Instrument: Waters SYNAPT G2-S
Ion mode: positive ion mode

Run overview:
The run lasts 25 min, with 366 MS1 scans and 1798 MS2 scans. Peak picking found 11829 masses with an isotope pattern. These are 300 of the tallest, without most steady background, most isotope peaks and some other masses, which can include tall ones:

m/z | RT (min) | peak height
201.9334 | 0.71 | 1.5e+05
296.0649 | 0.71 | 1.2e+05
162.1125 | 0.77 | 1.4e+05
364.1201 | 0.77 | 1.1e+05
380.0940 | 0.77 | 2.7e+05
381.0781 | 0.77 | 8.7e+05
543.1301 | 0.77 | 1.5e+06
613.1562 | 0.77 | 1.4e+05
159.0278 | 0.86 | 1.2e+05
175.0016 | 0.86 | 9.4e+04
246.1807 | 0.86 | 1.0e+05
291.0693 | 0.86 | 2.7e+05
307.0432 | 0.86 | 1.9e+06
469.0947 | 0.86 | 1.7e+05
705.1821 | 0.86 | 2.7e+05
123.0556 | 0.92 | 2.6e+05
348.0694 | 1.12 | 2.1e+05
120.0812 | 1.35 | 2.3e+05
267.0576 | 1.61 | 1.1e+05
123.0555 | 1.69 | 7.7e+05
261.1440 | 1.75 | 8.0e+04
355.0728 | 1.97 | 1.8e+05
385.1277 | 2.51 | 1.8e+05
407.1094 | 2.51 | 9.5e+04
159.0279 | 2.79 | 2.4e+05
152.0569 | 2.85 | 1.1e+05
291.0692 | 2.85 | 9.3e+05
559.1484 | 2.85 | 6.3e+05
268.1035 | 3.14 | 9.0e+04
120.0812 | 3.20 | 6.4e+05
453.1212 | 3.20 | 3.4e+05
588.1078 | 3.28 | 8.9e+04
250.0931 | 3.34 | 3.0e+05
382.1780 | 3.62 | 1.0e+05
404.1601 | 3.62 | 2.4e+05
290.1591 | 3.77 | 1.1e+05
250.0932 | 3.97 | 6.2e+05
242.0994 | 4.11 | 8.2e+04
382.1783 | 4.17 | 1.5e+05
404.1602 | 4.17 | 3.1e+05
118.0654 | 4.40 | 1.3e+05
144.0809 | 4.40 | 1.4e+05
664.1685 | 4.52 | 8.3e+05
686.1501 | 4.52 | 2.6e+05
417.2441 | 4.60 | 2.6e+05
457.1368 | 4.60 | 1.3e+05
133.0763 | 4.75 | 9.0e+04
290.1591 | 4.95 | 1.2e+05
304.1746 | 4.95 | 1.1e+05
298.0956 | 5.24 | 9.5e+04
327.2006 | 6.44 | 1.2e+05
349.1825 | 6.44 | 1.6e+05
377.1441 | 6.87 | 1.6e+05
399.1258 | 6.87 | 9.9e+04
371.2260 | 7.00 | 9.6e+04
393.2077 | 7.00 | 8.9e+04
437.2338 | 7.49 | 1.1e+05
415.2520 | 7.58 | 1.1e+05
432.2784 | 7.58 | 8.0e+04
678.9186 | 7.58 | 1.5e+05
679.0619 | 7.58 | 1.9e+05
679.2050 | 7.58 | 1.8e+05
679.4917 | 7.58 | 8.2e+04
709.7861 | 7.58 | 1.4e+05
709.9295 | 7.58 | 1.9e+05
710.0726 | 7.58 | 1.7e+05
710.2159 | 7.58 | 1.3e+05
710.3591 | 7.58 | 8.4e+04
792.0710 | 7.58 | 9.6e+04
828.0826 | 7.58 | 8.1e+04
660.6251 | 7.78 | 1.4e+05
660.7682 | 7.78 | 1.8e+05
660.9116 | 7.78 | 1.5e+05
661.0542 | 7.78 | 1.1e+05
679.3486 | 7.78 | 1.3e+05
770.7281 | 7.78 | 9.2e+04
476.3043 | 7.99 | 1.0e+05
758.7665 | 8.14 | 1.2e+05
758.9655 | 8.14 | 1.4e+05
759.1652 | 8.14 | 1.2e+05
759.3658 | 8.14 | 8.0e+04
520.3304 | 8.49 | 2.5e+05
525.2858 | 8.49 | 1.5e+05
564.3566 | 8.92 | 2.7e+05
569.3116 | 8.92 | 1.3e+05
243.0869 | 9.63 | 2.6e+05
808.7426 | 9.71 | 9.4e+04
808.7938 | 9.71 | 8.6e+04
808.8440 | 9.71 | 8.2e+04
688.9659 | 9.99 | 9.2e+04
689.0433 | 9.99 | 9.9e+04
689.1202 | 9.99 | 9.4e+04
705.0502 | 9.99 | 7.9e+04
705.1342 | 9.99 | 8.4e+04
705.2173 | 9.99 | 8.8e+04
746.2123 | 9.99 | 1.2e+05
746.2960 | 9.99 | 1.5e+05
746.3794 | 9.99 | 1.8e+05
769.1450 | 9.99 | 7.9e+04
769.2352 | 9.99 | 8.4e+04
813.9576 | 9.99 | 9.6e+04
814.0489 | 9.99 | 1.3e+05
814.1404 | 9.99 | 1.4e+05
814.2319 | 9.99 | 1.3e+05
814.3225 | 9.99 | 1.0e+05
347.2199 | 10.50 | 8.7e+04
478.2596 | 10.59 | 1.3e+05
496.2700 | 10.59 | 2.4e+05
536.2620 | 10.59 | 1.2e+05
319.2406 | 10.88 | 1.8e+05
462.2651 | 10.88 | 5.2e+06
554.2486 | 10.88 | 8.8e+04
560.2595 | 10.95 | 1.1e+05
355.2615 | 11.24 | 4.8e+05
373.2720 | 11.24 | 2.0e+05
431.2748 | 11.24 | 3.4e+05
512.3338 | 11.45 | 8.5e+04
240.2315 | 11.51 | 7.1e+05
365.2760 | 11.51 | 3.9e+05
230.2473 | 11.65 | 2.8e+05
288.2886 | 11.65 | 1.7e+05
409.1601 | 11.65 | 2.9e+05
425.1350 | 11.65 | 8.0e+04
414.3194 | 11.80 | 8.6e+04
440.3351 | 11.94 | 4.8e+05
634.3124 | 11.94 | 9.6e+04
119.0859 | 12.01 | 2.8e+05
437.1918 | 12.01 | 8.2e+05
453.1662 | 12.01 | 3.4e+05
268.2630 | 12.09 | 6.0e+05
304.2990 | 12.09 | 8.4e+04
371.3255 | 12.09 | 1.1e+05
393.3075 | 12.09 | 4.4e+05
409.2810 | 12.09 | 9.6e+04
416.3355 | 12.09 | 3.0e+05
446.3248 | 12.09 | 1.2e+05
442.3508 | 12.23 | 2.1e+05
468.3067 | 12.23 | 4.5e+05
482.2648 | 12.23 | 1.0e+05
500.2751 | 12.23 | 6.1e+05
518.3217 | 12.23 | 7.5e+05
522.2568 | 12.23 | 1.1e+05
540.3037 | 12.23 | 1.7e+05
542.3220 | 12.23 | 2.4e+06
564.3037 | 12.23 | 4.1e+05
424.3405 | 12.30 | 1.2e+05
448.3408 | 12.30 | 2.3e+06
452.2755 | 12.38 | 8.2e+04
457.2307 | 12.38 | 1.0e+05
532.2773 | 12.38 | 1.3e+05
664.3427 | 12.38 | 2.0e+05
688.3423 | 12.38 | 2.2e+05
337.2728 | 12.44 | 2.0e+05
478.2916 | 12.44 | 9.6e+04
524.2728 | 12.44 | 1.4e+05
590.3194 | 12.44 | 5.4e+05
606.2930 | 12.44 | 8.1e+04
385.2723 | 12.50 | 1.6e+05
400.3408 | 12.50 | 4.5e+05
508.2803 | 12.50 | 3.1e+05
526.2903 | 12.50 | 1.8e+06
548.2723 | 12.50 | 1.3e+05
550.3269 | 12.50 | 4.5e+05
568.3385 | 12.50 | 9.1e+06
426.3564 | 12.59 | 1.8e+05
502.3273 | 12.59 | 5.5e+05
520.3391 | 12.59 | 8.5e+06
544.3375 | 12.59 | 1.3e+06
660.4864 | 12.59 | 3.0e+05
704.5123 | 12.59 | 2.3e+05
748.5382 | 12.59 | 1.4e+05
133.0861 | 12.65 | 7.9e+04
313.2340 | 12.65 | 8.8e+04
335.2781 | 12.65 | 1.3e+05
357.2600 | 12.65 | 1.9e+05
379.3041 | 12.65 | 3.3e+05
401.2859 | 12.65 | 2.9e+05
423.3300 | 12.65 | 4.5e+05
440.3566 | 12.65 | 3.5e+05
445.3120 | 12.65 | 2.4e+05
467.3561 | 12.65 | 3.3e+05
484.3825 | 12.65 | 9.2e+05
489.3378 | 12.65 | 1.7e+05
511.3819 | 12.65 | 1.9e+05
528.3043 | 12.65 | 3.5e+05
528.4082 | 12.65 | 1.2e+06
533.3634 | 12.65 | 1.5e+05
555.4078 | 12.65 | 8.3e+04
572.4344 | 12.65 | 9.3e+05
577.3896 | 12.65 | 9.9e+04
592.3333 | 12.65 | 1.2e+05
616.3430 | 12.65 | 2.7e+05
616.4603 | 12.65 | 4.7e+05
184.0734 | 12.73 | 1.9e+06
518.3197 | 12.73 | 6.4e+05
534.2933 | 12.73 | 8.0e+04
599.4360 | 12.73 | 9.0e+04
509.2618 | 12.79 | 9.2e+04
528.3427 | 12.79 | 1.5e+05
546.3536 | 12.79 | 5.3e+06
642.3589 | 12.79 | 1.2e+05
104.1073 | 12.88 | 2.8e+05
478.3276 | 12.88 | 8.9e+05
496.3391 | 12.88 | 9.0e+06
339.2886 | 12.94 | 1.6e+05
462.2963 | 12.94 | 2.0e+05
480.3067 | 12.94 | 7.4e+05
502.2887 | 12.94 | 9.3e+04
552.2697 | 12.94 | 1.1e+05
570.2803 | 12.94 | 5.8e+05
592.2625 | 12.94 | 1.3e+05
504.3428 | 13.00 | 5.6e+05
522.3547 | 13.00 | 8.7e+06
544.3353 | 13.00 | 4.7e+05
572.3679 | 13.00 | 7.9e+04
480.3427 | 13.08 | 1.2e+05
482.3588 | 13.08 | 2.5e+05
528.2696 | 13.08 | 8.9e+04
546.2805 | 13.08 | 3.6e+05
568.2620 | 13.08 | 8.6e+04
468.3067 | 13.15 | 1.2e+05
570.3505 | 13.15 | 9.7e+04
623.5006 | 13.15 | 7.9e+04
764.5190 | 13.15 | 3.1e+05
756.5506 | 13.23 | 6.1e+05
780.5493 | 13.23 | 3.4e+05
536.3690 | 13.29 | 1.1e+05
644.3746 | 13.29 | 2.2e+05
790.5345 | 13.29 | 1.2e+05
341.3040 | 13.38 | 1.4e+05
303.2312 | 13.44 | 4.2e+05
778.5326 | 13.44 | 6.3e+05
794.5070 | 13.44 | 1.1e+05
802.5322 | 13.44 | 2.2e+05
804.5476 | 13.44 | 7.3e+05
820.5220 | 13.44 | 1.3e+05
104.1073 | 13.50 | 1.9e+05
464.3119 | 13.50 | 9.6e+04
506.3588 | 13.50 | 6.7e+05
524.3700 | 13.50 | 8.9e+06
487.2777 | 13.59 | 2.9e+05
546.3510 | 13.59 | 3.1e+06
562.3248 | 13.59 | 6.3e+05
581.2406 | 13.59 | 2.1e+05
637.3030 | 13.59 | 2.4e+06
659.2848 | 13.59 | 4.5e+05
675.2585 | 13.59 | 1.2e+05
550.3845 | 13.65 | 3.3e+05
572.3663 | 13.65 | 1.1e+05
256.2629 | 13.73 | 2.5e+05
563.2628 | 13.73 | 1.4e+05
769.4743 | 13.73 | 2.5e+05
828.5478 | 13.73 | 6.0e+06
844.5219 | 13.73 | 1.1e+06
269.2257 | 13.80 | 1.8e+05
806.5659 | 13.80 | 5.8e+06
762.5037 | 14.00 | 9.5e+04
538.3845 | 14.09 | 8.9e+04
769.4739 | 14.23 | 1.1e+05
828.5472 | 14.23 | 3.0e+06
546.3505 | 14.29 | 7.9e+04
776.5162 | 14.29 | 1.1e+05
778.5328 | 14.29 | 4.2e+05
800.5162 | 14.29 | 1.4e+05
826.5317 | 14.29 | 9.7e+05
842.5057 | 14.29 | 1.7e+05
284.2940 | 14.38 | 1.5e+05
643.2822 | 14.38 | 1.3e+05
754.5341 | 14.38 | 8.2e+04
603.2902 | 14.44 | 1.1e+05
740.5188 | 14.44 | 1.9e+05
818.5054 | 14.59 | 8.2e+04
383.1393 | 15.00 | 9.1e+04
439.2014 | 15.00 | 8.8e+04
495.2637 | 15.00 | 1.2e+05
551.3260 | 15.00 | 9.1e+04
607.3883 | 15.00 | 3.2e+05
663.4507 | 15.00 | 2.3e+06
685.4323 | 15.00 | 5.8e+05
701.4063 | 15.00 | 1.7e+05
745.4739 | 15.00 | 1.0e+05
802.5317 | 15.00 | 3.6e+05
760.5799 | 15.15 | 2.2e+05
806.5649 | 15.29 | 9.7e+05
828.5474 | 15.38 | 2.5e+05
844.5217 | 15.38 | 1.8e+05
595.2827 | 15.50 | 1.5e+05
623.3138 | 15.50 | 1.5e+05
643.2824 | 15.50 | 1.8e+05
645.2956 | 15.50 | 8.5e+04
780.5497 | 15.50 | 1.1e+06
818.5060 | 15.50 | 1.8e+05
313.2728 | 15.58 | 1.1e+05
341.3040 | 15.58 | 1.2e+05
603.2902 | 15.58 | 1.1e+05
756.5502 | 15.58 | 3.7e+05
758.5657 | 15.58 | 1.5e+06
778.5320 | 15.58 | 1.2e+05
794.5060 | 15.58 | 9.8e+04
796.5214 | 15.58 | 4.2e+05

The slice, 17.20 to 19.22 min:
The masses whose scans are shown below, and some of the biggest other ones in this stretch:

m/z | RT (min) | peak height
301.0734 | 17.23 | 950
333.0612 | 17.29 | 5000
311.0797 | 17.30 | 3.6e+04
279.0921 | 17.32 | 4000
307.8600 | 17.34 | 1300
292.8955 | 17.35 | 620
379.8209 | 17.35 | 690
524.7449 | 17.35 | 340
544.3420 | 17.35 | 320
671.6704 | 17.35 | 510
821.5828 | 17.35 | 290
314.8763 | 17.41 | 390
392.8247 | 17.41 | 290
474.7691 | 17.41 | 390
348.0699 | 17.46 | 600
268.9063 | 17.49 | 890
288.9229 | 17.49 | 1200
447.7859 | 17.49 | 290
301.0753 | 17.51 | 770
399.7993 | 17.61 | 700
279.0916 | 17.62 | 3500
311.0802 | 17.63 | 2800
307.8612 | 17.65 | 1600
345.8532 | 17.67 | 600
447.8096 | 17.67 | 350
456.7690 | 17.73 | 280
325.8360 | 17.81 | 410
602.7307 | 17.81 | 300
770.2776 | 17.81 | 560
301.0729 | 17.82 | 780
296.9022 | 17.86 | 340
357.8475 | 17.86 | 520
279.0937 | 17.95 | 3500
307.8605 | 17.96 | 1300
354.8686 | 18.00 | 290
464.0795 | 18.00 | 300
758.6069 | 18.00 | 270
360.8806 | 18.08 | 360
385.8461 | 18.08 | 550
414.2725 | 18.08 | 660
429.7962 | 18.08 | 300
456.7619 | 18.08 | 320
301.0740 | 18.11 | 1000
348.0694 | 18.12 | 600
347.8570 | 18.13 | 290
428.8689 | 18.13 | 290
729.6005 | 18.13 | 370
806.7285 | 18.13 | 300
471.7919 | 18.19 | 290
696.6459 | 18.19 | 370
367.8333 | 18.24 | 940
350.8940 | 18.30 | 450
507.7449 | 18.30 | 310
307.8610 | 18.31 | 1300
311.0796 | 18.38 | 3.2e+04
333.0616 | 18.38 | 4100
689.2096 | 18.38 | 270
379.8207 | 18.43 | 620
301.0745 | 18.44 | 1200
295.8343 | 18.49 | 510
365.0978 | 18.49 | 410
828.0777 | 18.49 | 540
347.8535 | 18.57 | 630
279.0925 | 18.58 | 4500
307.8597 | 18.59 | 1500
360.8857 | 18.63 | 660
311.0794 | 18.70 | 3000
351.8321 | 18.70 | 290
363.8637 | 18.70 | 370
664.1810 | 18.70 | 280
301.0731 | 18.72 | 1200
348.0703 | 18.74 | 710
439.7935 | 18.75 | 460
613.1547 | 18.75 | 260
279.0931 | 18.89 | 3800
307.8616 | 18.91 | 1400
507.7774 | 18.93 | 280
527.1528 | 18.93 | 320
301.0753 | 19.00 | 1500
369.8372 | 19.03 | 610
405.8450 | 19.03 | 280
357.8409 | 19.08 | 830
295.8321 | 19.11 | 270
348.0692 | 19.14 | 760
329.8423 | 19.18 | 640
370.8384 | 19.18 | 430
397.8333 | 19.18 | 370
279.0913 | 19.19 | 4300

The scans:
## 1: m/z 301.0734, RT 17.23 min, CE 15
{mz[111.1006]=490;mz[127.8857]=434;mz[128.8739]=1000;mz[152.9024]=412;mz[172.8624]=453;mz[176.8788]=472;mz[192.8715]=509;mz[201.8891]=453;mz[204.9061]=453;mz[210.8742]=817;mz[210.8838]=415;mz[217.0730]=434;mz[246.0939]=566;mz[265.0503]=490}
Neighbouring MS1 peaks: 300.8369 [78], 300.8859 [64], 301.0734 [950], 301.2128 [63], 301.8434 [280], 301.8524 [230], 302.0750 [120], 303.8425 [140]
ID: The ion is C18H15NaOP+. This ion alone may not settle the call. Much of the strong signal is not assigned to this ion.

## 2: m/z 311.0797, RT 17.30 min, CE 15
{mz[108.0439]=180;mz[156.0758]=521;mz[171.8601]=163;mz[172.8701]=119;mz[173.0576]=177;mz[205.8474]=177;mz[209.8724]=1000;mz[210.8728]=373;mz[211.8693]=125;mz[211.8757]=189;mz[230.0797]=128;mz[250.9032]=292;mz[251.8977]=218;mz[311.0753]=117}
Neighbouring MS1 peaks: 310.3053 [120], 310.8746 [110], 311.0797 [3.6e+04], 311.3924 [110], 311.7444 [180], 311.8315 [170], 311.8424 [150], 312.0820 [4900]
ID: Best ion formula, uncertain: C12H15N4O4S+. Much of the strong signal is not assigned to this ion.

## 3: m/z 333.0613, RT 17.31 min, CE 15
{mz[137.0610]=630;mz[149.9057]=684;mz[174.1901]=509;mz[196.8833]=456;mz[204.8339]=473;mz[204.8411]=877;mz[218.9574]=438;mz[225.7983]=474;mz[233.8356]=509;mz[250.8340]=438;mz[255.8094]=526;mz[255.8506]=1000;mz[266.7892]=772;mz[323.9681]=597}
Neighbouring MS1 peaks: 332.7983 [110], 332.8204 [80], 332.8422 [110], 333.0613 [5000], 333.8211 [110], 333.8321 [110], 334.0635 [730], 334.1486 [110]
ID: Best ion formula, uncertain: C12H14N4NaO4S+. This ion alone may not settle the call. Much of the strong signal is not assigned to this ion.

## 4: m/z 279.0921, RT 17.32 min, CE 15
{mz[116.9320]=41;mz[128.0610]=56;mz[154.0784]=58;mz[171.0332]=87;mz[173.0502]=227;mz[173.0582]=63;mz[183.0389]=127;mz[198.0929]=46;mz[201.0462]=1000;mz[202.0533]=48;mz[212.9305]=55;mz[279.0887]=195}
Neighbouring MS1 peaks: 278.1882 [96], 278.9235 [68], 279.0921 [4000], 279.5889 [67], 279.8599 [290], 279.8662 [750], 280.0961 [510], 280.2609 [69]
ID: Tentatively Triphenylphosphine oxide, O=P(c1ccccc1)(c1ccccc1)c1ccccc1 (C18H15OP, [M+H]+). Likely class: Benzene and substituted derivatives. This scan alone may not settle the call.
Structure candidates for C18H15OP [M+H]+, most likely first:
  Triphenylphosphine oxide, O=P(c1ccccc1)(c1ccccc1)c1ccccc1 0.54
  none of these 0.46
Assigned peaks:
  m/z 201.0462 C12H10OP+ (loss of C6H6)

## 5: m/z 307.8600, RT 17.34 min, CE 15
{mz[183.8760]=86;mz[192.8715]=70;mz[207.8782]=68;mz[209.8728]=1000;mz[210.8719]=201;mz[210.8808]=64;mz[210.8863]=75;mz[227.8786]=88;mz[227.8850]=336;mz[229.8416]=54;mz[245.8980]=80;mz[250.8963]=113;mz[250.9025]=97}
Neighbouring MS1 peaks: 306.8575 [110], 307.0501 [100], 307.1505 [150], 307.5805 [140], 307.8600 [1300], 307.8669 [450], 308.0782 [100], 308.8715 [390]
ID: Likely inorganic or metal-containing ion. The spectrum may be mixed.

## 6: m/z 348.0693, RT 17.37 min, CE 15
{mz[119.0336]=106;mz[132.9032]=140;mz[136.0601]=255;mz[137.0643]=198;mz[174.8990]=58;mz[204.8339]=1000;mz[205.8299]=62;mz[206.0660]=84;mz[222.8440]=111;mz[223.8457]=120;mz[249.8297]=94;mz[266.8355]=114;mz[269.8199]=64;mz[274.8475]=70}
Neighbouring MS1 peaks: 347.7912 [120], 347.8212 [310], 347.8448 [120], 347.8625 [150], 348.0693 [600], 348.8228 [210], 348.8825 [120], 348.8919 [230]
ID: Best ion formula, uncertain: C10H15N5O7P+. The call may need more than this one scan. Much of the strong signal is not assigned to this ion. The spectrum may be mixed.

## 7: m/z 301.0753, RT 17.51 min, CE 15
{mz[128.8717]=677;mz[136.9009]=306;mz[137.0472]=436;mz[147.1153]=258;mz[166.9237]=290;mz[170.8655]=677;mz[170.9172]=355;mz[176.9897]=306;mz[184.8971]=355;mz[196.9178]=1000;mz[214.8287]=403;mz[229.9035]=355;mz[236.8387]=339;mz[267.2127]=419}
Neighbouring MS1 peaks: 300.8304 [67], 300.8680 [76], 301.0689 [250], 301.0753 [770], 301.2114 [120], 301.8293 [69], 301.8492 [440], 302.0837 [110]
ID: Best ion formula, uncertain: C18H15NaOP+. This ion alone may not settle the call. Much of the strong signal is not assigned to this ion. The spectrum may be mixed.

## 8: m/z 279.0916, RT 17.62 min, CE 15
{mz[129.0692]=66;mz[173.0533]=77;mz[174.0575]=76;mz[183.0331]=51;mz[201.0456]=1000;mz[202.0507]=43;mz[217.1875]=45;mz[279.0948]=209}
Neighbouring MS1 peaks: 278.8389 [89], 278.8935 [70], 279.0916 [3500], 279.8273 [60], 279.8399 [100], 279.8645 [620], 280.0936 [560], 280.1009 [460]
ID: The ion is C18H16OP+. This scan alone may not settle the call.

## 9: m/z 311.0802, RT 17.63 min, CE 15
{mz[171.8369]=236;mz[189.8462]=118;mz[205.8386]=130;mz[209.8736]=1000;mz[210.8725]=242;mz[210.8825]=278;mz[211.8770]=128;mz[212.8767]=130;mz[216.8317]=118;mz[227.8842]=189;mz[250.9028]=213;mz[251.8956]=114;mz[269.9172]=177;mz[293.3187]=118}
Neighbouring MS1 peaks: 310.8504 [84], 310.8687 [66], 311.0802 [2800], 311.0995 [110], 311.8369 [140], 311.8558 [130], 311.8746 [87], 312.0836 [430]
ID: Best ion formula, uncertain: C12H15N4O4S+. This scan alone may not settle the call. Much of the strong signal is not assigned to this ion.

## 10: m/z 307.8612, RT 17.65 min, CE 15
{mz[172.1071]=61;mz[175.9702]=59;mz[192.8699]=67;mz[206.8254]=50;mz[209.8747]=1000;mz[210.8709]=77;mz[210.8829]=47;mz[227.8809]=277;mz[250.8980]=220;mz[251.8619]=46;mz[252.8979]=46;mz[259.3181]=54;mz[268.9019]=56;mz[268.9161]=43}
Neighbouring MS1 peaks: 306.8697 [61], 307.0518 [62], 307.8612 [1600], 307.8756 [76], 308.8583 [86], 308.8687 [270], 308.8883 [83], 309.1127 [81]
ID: Likely inorganic or metal-containing ion.

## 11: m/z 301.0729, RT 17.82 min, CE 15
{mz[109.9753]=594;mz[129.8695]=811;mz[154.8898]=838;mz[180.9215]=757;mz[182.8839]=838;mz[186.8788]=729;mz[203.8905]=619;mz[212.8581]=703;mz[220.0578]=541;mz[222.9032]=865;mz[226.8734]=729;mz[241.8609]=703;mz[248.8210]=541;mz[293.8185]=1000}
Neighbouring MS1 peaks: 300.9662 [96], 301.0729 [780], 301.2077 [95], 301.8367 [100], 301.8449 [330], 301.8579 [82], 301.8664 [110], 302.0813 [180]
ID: Best ion formula, uncertain: C18H15NaOP+. This ion alone may not settle the call. Much of the strong signal is not assigned to this ion. The spectrum may be mixed.

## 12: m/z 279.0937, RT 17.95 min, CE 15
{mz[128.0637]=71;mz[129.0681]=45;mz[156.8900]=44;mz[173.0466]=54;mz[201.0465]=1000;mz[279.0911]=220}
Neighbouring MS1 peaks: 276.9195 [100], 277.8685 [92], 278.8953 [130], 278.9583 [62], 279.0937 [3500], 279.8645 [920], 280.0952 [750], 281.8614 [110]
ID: [M+H]+ of C18H15OP; a weak lead is Triphenylphosphine oxide, O=P(c1ccccc1)(c1ccccc1)c1ccccc1 or something close to it. Likely class: Benzene and substituted derivatives.
Structure candidates for C18H15OP [M+H]+, most likely first:
  Triphenylphosphine oxide, O=P(c1ccccc1)(c1ccccc1)c1ccccc1 0.35
  none of these 0.65
Assigned peaks:
  m/z 279.0911 C18H16OP+ (precursor)
  m/z 201.0465 C12H10OP+ (loss of C6H6)

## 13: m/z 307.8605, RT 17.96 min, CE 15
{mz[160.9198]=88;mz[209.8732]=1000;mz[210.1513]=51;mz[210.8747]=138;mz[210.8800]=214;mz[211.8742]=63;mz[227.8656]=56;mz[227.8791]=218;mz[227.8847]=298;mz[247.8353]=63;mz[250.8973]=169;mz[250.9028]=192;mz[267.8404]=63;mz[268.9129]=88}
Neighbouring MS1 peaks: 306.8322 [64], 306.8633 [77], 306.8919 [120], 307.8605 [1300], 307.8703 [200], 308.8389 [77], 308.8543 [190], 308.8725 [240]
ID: Likely inorganic or metal-containing ion. This scan alone may not settle the call.

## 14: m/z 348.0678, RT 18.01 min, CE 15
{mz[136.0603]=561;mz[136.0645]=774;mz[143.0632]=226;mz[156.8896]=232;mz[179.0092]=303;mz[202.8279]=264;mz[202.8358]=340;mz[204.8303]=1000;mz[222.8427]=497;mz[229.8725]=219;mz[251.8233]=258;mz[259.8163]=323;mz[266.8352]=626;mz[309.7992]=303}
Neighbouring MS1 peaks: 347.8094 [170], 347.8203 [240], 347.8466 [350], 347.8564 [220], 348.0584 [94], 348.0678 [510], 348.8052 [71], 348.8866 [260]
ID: Not annotated. The spectrum may be mixed.

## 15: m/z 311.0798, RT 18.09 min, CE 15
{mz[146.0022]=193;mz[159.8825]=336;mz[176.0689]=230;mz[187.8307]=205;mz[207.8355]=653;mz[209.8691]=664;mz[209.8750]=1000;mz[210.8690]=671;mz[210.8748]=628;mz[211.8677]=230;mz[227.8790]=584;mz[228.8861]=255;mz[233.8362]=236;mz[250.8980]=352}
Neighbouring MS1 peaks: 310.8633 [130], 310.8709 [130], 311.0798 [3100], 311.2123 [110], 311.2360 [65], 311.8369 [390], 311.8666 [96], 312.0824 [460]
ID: Best ion formula, uncertain: C12H15N4O4S+. This scan alone may not settle the call. Much of the strong signal is not assigned to this ion.

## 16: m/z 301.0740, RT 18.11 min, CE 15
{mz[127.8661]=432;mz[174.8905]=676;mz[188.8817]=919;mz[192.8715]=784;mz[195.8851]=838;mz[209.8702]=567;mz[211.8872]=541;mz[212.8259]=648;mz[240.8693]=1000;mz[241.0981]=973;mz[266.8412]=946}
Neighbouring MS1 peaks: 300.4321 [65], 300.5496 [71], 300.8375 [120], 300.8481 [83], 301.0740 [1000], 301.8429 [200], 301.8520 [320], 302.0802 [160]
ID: Best ion formula, uncertain: C14H13N4O2S+. Much of the strong signal is not assigned to this ion.

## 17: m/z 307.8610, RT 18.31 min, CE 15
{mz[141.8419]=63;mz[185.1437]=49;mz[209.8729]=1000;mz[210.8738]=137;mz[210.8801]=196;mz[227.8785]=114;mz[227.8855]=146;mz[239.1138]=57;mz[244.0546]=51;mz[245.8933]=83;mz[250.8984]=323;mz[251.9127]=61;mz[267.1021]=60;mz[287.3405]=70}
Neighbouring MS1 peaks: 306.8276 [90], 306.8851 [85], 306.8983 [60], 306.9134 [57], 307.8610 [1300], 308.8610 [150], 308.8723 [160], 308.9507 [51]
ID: Likely inorganic or metal-containing ion. This scan alone may not settle the call.

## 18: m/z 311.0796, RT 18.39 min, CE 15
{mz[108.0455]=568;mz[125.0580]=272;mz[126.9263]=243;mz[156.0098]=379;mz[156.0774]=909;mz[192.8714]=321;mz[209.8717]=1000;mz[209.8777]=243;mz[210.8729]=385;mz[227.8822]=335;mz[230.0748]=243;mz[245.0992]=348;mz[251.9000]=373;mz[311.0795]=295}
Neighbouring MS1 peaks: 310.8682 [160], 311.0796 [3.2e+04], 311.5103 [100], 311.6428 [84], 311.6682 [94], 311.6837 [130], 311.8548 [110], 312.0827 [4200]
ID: Best ion formula, uncertain: C12H15N4O4S+. Much of the strong signal is not assigned to this ion.

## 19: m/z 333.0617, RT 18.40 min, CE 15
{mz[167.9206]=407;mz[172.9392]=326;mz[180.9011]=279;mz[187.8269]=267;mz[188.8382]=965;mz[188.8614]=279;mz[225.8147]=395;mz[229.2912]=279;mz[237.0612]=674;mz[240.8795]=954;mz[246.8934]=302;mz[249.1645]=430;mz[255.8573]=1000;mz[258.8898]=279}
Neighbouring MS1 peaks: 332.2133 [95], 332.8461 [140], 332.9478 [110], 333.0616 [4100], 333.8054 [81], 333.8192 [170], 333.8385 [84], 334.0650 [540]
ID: Best ion formula, uncertain: C12H14N4NaO4S+. This ion alone may not settle the call. Much of the strong signal is not assigned to this ion.

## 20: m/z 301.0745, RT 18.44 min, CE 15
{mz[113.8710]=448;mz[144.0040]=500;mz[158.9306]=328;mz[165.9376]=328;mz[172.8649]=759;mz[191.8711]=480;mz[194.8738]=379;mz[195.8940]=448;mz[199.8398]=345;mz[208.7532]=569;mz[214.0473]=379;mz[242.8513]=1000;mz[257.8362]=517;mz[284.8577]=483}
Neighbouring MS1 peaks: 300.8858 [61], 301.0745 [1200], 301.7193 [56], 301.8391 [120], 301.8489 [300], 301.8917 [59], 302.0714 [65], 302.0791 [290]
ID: The ion is C18H15NaOP+. This ion alone may not settle the call. Much of the strong signal is not assigned to this ion.

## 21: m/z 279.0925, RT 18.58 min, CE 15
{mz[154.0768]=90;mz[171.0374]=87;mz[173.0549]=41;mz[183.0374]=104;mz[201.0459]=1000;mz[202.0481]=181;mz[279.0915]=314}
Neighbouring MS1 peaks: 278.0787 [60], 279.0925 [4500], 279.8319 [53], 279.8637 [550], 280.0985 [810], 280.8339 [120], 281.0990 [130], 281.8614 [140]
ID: Tentatively Triphenylphosphine oxide, O=P(c1ccccc1)(c1ccccc1)c1ccccc1 (C18H15OP, [M+H]+). Likely class: Benzene and substituted derivatives. This scan alone may not settle the call.
Structure candidates for C18H15OP [M+H]+, most likely first:
  Triphenylphosphine oxide, O=P(c1ccccc1)(c1ccccc1)c1ccccc1 0.54
  none of these 0.46
Assigned peaks:
  m/z 279.0915 C18H16OP+ (precursor)
  m/z 201.0459 C12H10OP+ (loss of C6H6)

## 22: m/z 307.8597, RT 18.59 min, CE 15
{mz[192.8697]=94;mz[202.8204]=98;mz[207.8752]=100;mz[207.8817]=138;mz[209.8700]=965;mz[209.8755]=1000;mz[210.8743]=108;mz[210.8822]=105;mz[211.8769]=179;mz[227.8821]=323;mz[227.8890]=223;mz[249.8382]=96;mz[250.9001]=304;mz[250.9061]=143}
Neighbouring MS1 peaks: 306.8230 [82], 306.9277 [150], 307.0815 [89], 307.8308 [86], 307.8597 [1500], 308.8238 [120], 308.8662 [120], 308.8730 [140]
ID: Likely inorganic or metal-containing ion. This scan alone may not settle the call.

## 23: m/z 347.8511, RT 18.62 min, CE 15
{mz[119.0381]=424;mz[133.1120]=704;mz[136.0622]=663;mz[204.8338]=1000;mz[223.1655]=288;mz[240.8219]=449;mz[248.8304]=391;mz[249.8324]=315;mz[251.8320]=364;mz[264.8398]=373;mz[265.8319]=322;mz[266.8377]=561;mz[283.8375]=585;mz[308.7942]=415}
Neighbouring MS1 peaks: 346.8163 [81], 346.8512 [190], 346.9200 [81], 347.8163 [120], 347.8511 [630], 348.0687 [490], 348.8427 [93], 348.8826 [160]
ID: Precursor loses CH2O2 + H2O to 283.8375. The spectrum may be mixed.

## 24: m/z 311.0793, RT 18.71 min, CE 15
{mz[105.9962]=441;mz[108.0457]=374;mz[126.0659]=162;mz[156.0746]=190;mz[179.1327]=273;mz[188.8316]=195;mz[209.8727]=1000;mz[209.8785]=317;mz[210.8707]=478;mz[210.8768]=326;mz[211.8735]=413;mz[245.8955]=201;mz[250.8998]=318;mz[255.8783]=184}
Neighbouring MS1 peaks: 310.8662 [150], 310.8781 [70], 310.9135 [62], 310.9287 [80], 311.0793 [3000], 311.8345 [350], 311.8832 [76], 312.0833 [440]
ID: Best ion formula, uncertain: C12H15N4O4S+. Much of the strong signal is not assigned to this ion.

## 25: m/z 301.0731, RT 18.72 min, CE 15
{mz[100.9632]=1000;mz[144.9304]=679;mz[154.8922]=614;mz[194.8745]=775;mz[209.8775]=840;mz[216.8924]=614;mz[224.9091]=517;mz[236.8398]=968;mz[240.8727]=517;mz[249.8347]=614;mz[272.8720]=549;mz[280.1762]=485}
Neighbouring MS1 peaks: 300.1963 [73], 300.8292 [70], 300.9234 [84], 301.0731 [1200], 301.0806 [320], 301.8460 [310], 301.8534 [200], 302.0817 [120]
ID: Best ion formula, uncertain: C18H15NaOP+. This ion alone may not settle the call. Much of the strong signal is not assigned to this ion.

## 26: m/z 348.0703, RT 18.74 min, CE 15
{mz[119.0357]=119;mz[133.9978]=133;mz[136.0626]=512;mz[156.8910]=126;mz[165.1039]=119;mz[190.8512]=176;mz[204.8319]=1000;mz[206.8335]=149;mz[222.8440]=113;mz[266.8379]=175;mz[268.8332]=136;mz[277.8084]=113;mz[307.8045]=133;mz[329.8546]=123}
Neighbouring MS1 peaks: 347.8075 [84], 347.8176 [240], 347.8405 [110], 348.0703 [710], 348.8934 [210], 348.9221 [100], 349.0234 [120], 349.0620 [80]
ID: Best ion formula, uncertain: C10H15N5O7P+. This scan alone may not settle the call. Much of the strong signal is not assigned to this ion. The spectrum may be mixed.

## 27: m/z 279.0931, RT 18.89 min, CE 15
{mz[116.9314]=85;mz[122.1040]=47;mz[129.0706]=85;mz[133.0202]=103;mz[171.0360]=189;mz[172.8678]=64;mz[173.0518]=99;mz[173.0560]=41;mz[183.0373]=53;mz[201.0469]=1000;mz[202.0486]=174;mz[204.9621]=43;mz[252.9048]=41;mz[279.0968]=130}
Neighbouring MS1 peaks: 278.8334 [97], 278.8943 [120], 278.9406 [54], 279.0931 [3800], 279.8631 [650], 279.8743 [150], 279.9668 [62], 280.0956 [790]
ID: Tentatively Triphenylphosphine oxide, O=P(c1ccccc1)(c1ccccc1)c1ccccc1 (C18H15OP, [M+H]+). Likely class: Benzene and substituted derivatives. This scan alone may not settle the call.
Structure candidates for C18H15OP [M+H]+, most likely first:
  Triphenylphosphine oxide, O=P(c1ccccc1)(c1ccccc1)c1ccccc1 0.58
  2-diphenylphosphanylphenol, Oc1ccccc1P(c1ccccc1)c1ccccc1 0.04
  none of these 0.38
Assigned peaks:
  m/z 279.0968 C18H16OP+ (precursor)
  m/z 201.0469 C12H10OP+ (loss of C6H6)

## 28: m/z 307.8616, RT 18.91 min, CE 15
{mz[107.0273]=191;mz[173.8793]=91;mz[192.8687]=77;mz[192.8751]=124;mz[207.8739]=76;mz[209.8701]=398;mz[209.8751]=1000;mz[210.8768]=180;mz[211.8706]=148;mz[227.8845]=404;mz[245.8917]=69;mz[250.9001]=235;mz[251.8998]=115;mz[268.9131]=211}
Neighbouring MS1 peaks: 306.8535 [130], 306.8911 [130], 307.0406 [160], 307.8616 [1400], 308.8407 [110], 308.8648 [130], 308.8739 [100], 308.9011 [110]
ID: Likely inorganic or metal-containing ion. This scan alone may not settle the call.

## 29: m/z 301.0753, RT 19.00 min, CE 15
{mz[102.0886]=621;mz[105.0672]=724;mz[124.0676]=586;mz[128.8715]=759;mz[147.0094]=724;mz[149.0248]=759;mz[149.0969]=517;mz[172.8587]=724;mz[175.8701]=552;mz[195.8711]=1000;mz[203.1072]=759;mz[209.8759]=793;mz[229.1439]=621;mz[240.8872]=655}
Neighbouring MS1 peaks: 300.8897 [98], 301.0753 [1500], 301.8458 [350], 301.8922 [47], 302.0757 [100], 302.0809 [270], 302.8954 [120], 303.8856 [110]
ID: Best ion formula, uncertain: C18H15NaOP+. This ion alone may not settle the call. Much of the strong signal is not assigned to this ion.

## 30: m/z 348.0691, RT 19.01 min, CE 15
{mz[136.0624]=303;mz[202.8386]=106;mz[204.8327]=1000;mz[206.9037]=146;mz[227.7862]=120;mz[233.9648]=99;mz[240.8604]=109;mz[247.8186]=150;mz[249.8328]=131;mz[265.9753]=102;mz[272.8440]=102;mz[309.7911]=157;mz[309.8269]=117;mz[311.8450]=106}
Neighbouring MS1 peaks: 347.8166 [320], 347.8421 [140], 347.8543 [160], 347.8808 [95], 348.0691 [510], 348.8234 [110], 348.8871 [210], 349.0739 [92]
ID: Best ion formula, uncertain: C10H15N5O7P+. This scan alone may not settle the call. Much of the strong signal is not assigned to this ion. The spectrum may be mixed.

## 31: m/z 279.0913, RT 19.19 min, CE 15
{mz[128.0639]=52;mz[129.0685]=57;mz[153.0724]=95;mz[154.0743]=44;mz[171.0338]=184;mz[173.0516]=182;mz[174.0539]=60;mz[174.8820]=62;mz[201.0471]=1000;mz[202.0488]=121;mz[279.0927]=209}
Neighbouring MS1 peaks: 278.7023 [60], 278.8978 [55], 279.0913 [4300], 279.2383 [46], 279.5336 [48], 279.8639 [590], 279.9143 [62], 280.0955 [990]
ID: Tentatively Triphenylphosphine oxide, O=P(c1ccccc1)(c1ccccc1)c1ccccc1 (C18H15OP, [M+H]+). Likely class: Benzene and substituted derivatives. This scan alone may not settle the call.
Structure candidates for C18H15OP [M+H]+, most likely first:
  Triphenylphosphine oxide, O=P(c1ccccc1)(c1ccccc1)c1ccccc1 0.70
  none of these 0.30
Assigned peaks:
  m/z 279.0927 C18H16OP+ (precursor)
  m/z 201.0471 C12H10OP+ (loss of C6H6)

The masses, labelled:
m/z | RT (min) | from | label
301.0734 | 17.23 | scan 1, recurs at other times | probably C18H15NaOP+ (the spectrum may be mixed) (perhaps background, or a peak's tail)
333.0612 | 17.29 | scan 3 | tentatively C12H14N4NaO4S+ (the spectrum may be mixed)
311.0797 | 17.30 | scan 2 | tentatively C12H15N4O4S+ (the spectrum may be mixed)
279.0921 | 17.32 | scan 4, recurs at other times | tentatively Triphenylphosphine oxide, C18H15OP [M+H]+, usually a lab contaminant (perhaps background, or a peak's tail)
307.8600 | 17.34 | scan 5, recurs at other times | probably an inorganic or metal-containing ion (perhaps background, or a peak's tail)
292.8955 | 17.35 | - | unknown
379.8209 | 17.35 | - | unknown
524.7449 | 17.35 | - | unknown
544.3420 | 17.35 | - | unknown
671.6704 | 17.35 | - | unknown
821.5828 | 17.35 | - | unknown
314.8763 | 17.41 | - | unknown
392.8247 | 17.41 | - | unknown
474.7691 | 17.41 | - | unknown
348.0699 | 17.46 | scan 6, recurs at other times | tentatively C10H15N5O7P+ (the spectrum may be mixed) (perhaps background, or a peak's tail)
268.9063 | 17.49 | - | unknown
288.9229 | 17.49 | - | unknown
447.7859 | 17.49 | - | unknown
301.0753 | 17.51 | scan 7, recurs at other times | tentatively C18H15NaOP+ (the spectrum may be mixed) (perhaps background, or a peak's tail)
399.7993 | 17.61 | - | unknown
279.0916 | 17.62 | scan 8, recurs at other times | probably C18H16OP+ (perhaps background, or a peak's tail)
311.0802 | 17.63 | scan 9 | tentatively C12H15N4O4S+ (the spectrum may be mixed)
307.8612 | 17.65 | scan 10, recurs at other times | probably an inorganic or metal-containing ion (perhaps background, or a peak's tail)
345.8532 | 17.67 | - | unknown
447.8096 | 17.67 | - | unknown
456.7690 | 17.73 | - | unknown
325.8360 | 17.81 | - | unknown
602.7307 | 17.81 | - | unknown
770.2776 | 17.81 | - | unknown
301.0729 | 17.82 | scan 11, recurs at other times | tentatively C18H15NaOP+ (the spectrum may be mixed) (perhaps background, or a peak's tail)
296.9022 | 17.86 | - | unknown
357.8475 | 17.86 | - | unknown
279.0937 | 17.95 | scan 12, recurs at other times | tentatively Triphenylphosphine oxide or an isomer, C18H15OP [M+H]+, usually a lab contaminant (perhaps background, or a peak's tail)
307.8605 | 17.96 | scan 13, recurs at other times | probably an inorganic or metal-containing ion (perhaps background, or a peak's tail)
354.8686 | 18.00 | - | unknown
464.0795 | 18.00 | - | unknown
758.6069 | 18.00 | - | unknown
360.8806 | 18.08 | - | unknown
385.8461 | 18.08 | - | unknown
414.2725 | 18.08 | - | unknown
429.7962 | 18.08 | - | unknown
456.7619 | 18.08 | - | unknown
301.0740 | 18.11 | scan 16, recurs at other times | tentatively C14H13N4O2S+ (the spectrum may be mixed) (perhaps background, or a peak's tail)
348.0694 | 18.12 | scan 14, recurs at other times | unknown (perhaps background, or a peak's tail)
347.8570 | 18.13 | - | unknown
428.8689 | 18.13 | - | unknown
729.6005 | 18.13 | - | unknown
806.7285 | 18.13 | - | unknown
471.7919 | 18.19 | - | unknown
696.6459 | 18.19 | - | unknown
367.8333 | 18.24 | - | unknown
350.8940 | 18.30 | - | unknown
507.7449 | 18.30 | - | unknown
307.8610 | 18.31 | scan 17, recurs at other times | probably an inorganic or metal-containing ion (perhaps background, or a peak's tail)
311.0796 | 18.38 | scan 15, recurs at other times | tentatively C12H15N4O4S+ (the spectrum may be mixed) (perhaps background, or a peak's tail)
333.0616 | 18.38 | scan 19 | tentatively C12H14N4NaO4S+ (the spectrum may be mixed)
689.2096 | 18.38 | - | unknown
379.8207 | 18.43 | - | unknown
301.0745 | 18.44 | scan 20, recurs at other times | probably C18H15NaOP+ (the spectrum may be mixed) (perhaps background, or a peak's tail)
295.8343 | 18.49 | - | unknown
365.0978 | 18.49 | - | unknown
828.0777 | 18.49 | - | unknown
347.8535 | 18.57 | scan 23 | unknown
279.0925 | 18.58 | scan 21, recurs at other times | tentatively Triphenylphosphine oxide, C18H15OP [M+H]+, usually a lab contaminant (perhaps background, or a peak's tail)
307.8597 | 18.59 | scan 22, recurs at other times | probably an inorganic or metal-containing ion (perhaps background, or a peak's tail)
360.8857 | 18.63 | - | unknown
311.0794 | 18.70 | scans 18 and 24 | tentatively C12H15N4O4S+ (the spectrum may be mixed)
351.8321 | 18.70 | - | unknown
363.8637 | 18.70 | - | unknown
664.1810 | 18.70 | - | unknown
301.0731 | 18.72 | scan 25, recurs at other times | tentatively C18H15NaOP+ (the spectrum may be mixed) (perhaps background, or a peak's tail)
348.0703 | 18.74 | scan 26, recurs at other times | tentatively C10H15N5O7P+ (the spectrum may be mixed) (perhaps background, or a peak's tail)
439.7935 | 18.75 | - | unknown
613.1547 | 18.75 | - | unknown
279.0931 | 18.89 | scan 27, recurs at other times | tentatively Triphenylphosphine oxide, C18H15OP [M+H]+, usually a lab contaminant (perhaps background, or a peak's tail)
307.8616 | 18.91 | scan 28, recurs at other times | probably an inorganic or metal-containing ion (perhaps background, or a peak's tail)
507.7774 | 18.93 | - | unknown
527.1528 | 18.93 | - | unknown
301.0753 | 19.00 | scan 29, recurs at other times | tentatively C18H15NaOP+ (the spectrum may be mixed) (perhaps background, or a peak's tail)
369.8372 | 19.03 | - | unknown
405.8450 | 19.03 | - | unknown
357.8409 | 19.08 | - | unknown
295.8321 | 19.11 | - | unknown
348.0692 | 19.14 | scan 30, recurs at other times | tentatively C10H15N5O7P+ (the spectrum may be mixed) (perhaps background, or a peak's tail)
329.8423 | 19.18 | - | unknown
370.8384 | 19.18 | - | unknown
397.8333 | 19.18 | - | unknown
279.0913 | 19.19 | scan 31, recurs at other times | tentatively Triphenylphosphine oxide, C18H15OP [M+H]+, usually a lab contaminant (perhaps background, or a peak's tail)